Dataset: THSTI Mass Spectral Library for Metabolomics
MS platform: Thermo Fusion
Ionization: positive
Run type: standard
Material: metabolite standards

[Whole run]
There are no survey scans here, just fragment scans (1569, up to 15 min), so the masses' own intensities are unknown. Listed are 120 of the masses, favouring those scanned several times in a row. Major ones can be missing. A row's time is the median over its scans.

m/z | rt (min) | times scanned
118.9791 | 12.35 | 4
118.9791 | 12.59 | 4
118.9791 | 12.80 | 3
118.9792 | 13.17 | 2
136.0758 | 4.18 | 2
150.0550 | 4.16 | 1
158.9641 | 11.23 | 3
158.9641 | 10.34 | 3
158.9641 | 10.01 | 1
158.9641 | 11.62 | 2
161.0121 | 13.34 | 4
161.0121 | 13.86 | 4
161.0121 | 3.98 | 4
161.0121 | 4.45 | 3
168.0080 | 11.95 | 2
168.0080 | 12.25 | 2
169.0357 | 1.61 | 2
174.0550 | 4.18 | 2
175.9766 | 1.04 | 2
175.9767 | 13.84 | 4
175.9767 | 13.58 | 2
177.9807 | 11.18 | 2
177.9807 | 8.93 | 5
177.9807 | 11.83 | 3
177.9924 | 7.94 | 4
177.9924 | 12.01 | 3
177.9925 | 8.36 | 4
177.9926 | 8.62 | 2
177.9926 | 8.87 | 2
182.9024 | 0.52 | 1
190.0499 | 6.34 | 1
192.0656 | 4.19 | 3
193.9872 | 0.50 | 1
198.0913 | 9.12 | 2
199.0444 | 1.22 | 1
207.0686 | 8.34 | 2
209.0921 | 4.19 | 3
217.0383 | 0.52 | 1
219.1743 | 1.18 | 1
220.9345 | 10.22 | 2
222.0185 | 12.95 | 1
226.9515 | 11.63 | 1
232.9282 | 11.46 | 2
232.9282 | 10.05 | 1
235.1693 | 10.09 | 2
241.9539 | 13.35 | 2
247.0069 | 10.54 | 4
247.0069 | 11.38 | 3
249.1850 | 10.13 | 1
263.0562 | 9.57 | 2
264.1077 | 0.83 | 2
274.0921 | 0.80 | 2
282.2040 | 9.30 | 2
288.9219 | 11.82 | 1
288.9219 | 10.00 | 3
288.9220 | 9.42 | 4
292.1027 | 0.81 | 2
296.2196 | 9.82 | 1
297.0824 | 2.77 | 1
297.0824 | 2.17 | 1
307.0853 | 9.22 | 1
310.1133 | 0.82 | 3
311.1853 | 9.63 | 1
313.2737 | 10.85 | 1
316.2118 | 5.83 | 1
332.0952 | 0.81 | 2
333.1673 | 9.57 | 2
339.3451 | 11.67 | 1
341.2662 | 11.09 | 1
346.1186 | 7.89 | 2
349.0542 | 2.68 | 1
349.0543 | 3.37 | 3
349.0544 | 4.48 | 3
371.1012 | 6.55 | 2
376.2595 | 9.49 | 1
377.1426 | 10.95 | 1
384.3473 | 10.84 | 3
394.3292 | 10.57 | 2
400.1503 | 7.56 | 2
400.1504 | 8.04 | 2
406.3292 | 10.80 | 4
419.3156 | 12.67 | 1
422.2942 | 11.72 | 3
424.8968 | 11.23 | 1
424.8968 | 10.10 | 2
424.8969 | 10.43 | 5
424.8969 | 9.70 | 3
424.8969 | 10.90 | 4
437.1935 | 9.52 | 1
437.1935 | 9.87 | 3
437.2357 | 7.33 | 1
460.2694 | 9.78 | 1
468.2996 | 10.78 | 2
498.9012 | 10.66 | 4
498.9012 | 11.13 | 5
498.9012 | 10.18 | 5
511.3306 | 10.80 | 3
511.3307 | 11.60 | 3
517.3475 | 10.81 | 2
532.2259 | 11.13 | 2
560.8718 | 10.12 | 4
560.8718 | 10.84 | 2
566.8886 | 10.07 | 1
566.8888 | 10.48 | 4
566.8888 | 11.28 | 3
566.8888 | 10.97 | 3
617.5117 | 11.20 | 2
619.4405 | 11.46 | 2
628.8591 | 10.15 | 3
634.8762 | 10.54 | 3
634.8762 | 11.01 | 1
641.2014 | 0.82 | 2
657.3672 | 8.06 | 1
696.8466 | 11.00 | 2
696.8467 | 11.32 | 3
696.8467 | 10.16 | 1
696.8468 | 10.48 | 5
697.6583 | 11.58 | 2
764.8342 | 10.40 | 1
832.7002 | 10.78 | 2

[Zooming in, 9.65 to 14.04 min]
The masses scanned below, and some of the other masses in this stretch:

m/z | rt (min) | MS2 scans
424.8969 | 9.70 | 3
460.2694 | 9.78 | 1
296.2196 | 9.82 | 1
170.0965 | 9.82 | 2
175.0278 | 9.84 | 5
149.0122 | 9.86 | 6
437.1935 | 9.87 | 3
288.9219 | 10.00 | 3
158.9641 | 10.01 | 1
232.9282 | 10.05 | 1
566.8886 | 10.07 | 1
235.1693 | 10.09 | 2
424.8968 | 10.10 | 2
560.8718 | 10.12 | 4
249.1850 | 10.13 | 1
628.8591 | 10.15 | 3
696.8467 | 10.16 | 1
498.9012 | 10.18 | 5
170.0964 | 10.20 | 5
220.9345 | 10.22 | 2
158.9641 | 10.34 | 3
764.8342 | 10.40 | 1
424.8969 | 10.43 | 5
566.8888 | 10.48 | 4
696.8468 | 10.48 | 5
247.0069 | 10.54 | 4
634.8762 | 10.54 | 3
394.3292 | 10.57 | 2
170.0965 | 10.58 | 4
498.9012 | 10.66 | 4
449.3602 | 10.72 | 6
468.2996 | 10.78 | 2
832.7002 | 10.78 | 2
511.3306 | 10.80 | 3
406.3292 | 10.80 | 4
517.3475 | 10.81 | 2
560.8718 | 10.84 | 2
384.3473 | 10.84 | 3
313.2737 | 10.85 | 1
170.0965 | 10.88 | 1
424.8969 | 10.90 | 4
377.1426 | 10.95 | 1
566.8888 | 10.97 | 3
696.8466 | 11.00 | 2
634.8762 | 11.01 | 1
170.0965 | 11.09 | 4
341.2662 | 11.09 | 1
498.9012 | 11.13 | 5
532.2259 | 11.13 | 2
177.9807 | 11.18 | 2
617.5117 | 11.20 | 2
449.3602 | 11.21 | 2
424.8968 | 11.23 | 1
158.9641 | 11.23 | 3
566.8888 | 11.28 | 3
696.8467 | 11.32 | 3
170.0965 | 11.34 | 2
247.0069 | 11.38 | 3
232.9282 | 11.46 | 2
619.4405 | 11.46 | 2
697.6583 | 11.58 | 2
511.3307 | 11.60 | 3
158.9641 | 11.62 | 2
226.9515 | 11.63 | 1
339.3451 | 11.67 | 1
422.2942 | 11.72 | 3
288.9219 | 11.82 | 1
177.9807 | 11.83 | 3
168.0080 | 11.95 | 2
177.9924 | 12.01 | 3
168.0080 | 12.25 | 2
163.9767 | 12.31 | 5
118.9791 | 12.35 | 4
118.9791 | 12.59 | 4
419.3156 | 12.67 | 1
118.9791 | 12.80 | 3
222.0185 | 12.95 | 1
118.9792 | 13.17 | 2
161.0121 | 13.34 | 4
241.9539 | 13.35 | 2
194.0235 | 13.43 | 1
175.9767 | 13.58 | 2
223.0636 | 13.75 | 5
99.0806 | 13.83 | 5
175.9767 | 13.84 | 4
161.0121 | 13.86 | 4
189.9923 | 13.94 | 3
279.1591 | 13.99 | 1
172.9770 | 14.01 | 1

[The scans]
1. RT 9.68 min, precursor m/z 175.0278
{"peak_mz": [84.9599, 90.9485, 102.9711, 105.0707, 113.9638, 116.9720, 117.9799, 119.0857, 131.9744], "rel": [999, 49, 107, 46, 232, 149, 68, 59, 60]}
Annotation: Likely inorganic or metal-containing ion.

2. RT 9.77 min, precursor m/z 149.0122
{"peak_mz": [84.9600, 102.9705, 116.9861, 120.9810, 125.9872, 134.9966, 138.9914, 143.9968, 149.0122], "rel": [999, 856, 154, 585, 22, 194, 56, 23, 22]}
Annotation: Likely inorganic or metal-containing ion.

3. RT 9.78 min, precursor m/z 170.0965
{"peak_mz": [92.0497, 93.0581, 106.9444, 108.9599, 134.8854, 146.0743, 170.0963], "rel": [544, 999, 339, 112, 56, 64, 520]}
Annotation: Composition C12H12N+; not identified further.

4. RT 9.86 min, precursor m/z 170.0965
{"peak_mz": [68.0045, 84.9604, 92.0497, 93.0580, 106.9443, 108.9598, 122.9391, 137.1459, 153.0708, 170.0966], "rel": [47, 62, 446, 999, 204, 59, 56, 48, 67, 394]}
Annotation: Composition C12H12N+; not identified further. Likely class: Benzene and substituted derivatives.

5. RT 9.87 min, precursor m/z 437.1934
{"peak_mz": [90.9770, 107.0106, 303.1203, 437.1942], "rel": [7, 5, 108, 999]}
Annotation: Composition C24H30NaO6+; not identified further.

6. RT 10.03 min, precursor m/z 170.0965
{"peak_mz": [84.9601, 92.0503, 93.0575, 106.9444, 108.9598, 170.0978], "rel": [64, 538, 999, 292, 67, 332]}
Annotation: Composition C12H12N+; not identified further. Likely class: Benzene and substituted derivatives.

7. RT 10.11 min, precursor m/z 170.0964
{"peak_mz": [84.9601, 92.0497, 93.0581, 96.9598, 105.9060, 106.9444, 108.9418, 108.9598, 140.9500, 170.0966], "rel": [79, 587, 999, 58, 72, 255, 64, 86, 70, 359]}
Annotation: Composition C12H12N+; not identified further.

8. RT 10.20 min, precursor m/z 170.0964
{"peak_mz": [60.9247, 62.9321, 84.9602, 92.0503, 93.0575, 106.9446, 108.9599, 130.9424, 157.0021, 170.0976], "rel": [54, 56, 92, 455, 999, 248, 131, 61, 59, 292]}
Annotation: Composition C12H12N+; not identified further.

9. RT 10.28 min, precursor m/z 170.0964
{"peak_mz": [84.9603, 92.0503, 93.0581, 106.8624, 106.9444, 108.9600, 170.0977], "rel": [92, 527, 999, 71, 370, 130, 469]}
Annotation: Composition C12H12N+; not identified further. Likely class: Benzene and substituted derivatives.

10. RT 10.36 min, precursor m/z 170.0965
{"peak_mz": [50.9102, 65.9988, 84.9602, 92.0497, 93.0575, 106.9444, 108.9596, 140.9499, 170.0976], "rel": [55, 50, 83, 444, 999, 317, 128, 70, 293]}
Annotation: Composition C12H12N+; not identified further.

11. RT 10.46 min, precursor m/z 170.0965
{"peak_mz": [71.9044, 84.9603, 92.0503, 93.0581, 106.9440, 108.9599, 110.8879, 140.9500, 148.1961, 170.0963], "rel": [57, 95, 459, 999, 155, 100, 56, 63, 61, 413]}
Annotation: Composition C12H12N+; not identified further.

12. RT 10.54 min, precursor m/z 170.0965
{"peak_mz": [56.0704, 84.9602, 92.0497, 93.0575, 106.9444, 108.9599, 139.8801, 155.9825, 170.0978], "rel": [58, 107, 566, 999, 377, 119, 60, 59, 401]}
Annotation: Composition C12H12N+; not identified further. Likely class: Benzene and substituted derivatives.

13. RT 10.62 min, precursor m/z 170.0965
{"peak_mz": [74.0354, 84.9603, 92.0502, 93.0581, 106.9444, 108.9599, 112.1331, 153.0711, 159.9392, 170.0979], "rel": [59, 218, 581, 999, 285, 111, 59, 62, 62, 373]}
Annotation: Composition C12H12N+; not identified further.

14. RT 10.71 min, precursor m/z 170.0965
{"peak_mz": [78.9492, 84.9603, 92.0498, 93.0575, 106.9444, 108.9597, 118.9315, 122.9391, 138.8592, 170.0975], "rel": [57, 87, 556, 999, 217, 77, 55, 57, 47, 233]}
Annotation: Composition C12H12N+; not identified further.

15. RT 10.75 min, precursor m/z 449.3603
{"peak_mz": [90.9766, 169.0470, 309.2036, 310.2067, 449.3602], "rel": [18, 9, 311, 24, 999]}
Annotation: Likely formula C26H50O4 ([M+Na]+, ion C26H50NaO4+). Likely class: Fatty Acyls.
Candidates for C26H50O4 [M+Na]+, with the chance of each: bis(8-methylnonyl) hexanedioate, CC(C)CCCCCCCOC(=O)CCCCC(=O)OCCCCCCCC(C)C: 24% | bis(2-propylheptyl) hexanedioate, CCCCCC(CCC)COC(=O)CCCCC(=O)OCC(CCC)CCCCC: 13% | bis(2-ethyloctyl) hexanedioate, CCCCCCC(CC)COC(=O)CCCCC(=O)OCC(CC)CCCCCC: 5% | bis(5-methyl-2-propan-2-ylhexyl) hexanedioate, CC(C)CCC(COC(=O)CCCCC(=O)OCC(CCC(C)C)C(C)C)C(C)C: 4% | something else: 54%

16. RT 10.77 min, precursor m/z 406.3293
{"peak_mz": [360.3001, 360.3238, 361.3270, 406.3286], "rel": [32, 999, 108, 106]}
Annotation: Composition C23H45NNaO3+; not identified further.
Candidates for C23H45NO3 [M+Na]+, with the chance of each: Serinolamide A, CCCCCCCCCCCCCC=CCCC(=O)N(C)C(CO)COC: 28% | 11-(dodecanoylamino)undecanoic acid, CCCCCCCCCCCC(=O)NCCCCCCCCCCC(=O)O: 3% | something else: 69%

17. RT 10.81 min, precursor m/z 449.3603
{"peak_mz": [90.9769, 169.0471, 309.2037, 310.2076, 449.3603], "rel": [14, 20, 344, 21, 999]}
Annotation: Likely formula C26H50O4 ([M+Na]+, ion C26H50NaO4+).
Candidates for C26H50O4 [M+Na]+, with the chance of each: bis(8-methylnonyl) hexanedioate, CC(C)CCCCCCCOC(=O)CCCCC(=O)OCCCCCCCC(C)C: 24% | bis(2-propylheptyl) hexanedioate, CCCCCC(CCC)COC(=O)CCCCC(=O)OCC(CCC)CCCCC: 13% | bis(2-ethyloctyl) hexanedioate, CCCCCCC(CC)COC(=O)CCCCC(=O)OCC(CC)CCCCCC: 5% | bis(5-methyl-2-propan-2-ylhexyl) hexanedioate, CC(C)CCC(COC(=O)CCCCC(=O)OCC(CCC(C)C)C(C)C)C(C)C: 4% | something else: 54%

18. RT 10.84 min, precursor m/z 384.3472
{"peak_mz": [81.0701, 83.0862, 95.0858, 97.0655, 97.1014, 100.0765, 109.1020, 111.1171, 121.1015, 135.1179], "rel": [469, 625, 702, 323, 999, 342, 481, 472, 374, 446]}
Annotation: Likely formula C23H45NO3 ([M+H]+, ion C23H46NO3+).
Candidates for C23H45NO3 [M+H]+, with the chance of each: 23-amino-23-oxotricosanoic acid, NC(=O)CCCCCCCCCCCCCCCCCCCCCC(=O)O: 13% | something else: 87%

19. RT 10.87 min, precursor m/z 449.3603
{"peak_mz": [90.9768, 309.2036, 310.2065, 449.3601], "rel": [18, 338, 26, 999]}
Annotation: Likely formula C26H50O4 ([M+Na]+, ion C26H50NaO4+). Likely class: Fatty Acyls.
Candidates for C26H50O4 [M+Na]+, with the chance of each: bis(8-methylnonyl) hexanedioate, CC(C)CCCCCCCOC(=O)CCCCC(=O)OCCCCCCCC(C)C: 24% | bis(2-propylheptyl) hexanedioate, CCCCCC(CCC)COC(=O)CCCCC(=O)OCC(CCC)CCCCC: 13% | bis(2-ethyloctyl) hexanedioate, CCCCCCC(CC)COC(=O)CCCCC(=O)OCC(CC)CCCCCC: 5% | bis(5-methyl-2-propan-2-ylhexyl) hexanedioate, CC(C)CCC(COC(=O)CCCCC(=O)OCC(CCC(C)C)C(C)C)C(C)C: 4% | something else: 54%

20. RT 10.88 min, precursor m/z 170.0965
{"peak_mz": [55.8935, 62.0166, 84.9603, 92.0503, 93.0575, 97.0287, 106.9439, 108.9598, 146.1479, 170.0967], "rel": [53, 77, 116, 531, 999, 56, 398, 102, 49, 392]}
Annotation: Composition C12H12N+; not identified further.

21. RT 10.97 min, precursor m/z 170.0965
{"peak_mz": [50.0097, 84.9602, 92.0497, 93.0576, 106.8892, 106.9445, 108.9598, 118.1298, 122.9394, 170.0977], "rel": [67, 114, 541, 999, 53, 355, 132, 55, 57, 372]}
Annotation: Composition C12H12N+; not identified further.

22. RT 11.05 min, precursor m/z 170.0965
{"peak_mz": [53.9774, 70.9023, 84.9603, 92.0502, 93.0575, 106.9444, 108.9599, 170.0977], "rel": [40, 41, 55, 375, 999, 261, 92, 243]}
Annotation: Composition C12H12N+; not identified further. Likely class: Benzene and substituted derivatives.

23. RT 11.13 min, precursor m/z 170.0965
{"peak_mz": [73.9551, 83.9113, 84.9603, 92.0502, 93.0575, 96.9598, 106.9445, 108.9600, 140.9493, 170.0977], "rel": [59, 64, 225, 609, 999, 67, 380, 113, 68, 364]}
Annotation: Composition C12H12N+; not identified further.

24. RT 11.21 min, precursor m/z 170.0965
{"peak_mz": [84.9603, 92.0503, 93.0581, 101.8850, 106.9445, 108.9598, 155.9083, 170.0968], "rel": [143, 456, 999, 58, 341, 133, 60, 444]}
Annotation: Composition C12H12N+; not identified further.

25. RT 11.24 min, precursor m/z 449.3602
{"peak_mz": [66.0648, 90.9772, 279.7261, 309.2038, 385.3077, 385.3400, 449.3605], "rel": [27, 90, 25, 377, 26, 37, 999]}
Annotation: Likely formula C26H50O4 ([M+Na]+, ion C26H50NaO4+).
Candidates for C26H50O4 [M+Na]+, with the chance of each: bis(8-methylnonyl) hexanedioate, CC(C)CCCCCCCOC(=O)CCCCC(=O)OCCCCCCCC(C)C: 14% | didecyl hexanedioate, CCCCCCCCCCOC(=O)CCCCC(=O)OCCCCCCCCCC: 4% | bis(2-propylheptyl) hexanedioate, CCCCCC(CCC)COC(=O)CCCCC(=O)OCC(CCC)CCCCC: 3% | CC(C)CCCC(C)CCOC(=O)CCCCC(=O)OCCC(C)CCCC(C)C (in silico): 3% | something else: 76%

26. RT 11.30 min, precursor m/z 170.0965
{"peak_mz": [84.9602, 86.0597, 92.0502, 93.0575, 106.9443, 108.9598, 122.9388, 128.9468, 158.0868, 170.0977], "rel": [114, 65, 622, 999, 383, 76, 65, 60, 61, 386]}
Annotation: Composition C12H12N+; not identified further.

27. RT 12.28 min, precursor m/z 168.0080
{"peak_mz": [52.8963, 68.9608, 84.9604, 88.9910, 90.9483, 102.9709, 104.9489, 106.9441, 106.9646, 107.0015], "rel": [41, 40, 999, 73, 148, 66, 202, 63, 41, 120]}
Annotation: Likely inorganic or metal-containing ion.

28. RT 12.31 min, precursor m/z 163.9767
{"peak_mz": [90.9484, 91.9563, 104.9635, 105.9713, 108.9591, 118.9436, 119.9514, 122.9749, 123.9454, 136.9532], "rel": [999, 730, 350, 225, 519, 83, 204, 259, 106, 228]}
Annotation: Likely inorganic or metal-containing ion.

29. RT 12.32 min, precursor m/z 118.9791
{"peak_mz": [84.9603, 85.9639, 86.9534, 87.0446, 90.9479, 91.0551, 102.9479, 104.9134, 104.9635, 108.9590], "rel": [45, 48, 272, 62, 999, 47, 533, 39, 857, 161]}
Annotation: Likely inorganic or metal-containing ion.

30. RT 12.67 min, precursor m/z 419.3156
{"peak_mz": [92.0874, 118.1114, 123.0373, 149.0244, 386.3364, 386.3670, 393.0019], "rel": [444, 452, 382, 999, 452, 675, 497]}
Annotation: Ion formula probably C26H43O4+. Much of the strong signal is not assigned to this ion.

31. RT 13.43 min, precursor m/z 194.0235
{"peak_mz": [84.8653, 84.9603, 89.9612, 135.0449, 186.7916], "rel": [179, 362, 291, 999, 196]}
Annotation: Likely inorganic or metal-containing ion.

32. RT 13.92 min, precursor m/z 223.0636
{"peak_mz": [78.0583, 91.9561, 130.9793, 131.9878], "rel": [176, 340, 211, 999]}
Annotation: Likely iron adduct ion: FeC8H15N4+.

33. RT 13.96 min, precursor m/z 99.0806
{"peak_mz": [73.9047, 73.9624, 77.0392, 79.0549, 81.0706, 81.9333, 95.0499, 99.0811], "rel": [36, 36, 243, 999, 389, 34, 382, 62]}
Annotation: Precursor loses H2O to 81.0706. Likely formula C6H10O ([M+H]+, ion C6H11O+).

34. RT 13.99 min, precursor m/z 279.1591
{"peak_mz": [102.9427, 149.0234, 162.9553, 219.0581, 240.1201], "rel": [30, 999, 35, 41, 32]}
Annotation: Likely formula C16H22O4 ([M+H]+, ion C16H23O4+).

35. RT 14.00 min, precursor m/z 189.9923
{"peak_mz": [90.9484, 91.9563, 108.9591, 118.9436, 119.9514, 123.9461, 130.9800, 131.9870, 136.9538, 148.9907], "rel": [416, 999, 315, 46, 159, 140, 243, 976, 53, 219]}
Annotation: Likely inorganic or metal-containing ion.

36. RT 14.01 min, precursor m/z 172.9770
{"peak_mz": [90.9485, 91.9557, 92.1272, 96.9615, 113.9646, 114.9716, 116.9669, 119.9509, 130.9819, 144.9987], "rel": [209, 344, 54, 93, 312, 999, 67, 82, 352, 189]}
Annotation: Likely inorganic or metal-containing ion.

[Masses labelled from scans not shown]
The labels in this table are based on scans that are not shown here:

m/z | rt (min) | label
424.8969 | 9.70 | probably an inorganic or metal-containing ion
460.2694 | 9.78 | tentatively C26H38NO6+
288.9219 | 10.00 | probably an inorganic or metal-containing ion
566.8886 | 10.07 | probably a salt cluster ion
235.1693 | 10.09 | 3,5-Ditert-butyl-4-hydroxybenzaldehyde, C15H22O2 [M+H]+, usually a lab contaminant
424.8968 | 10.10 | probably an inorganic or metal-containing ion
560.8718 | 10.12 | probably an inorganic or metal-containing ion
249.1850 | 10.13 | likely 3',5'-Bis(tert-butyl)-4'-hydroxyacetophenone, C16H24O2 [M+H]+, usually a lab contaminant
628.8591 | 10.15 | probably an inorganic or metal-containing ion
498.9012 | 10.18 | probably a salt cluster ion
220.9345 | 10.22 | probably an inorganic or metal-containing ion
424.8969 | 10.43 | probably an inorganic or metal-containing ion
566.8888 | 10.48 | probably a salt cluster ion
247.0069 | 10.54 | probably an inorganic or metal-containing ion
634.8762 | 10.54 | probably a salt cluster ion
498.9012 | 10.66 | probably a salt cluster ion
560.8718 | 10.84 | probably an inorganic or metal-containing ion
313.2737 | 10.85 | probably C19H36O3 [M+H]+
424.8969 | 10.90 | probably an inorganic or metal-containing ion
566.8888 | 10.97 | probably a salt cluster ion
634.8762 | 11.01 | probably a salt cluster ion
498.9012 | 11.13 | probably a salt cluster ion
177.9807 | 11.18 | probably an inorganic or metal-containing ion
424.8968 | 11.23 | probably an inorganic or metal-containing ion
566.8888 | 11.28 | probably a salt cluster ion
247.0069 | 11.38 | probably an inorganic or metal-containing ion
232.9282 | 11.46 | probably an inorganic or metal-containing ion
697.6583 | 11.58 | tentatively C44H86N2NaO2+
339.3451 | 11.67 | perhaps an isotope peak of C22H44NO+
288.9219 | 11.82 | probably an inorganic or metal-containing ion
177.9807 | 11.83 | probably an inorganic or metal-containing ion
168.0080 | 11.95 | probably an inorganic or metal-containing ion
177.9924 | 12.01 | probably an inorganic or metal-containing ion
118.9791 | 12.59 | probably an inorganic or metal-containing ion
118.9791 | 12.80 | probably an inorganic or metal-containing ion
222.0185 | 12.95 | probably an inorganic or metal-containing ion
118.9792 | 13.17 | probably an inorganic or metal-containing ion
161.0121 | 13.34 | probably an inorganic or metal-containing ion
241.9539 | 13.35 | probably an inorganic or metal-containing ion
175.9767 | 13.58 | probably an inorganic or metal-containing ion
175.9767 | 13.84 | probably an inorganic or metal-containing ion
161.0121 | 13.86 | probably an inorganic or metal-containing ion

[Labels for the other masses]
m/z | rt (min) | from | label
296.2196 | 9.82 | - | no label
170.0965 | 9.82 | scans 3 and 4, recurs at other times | C12H12N+ (perhaps background, or a peak's tail)
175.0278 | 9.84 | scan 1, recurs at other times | probably an inorganic or metal-containing ion (perhaps background, or a peak's tail)
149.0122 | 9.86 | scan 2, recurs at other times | probably an inorganic or metal-containing ion (perhaps background, or a peak's tail)
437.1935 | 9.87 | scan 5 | C24H30NaO6+
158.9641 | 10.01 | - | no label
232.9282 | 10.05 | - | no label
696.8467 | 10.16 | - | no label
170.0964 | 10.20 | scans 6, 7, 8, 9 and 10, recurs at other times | C12H12N+ (perhaps background, or a peak's tail)
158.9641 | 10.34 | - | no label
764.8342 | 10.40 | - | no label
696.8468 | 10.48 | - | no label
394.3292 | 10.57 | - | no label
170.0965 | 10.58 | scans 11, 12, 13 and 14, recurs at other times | C12H12N+ (perhaps background, or a peak's tail)
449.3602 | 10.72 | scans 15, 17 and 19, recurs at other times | probably C26H50O4 [M+Na]+ (perhaps background, or a peak's tail)
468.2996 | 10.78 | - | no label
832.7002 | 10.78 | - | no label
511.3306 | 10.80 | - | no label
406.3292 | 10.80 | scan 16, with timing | probably [M+Na]+ of the molecule that gives 384.3473 (C23H45NO3)
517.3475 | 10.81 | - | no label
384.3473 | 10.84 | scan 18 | probably C23H45NO3 [M+H]+
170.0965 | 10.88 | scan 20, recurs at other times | C12H12N+ (perhaps background, or a peak's tail)
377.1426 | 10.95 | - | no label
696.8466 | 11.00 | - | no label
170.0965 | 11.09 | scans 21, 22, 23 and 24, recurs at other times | C12H12N+ (perhaps background, or a peak's tail)
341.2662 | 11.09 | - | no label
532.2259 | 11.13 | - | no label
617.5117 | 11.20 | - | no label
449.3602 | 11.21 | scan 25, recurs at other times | probably C26H50O4 [M+Na]+ (perhaps background, or a peak's tail)
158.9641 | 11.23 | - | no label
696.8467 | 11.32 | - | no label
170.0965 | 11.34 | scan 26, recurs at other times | C12H12N+ (perhaps background, or a peak's tail)
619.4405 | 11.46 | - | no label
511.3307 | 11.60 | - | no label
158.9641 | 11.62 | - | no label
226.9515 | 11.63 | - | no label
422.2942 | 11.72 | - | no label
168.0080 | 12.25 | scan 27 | probably an inorganic or metal-containing ion
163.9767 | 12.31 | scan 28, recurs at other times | probably an inorganic or metal-containing ion (perhaps background, or a peak's tail)
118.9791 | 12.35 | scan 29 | probably an inorganic or metal-containing ion
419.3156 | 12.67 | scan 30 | tentatively C26H43O4+ (the spectrum may be mixed)
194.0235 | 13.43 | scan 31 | probably an inorganic or metal-containing ion
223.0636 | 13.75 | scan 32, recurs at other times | probably an iron adduct ion (perhaps background, or a peak's tail)
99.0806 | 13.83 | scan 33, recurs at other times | probably C6H10O [M+H]+ (perhaps background, or a peak's tail)
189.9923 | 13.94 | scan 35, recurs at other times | probably an inorganic or metal-containing ion (perhaps background, or a peak's tail)
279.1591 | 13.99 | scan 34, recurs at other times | probably C16H22O4 [M+H]+ (perhaps background, or a peak's tail)
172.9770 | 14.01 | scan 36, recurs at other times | probably an inorganic or metal-containing ion (perhaps background, or a peak's tail)

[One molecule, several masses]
- At 10.84 min, 2 masses probably come from one molecule, C23H45NO3: 384.3473 [M+H]+ and 406.3292 [M+Na]+.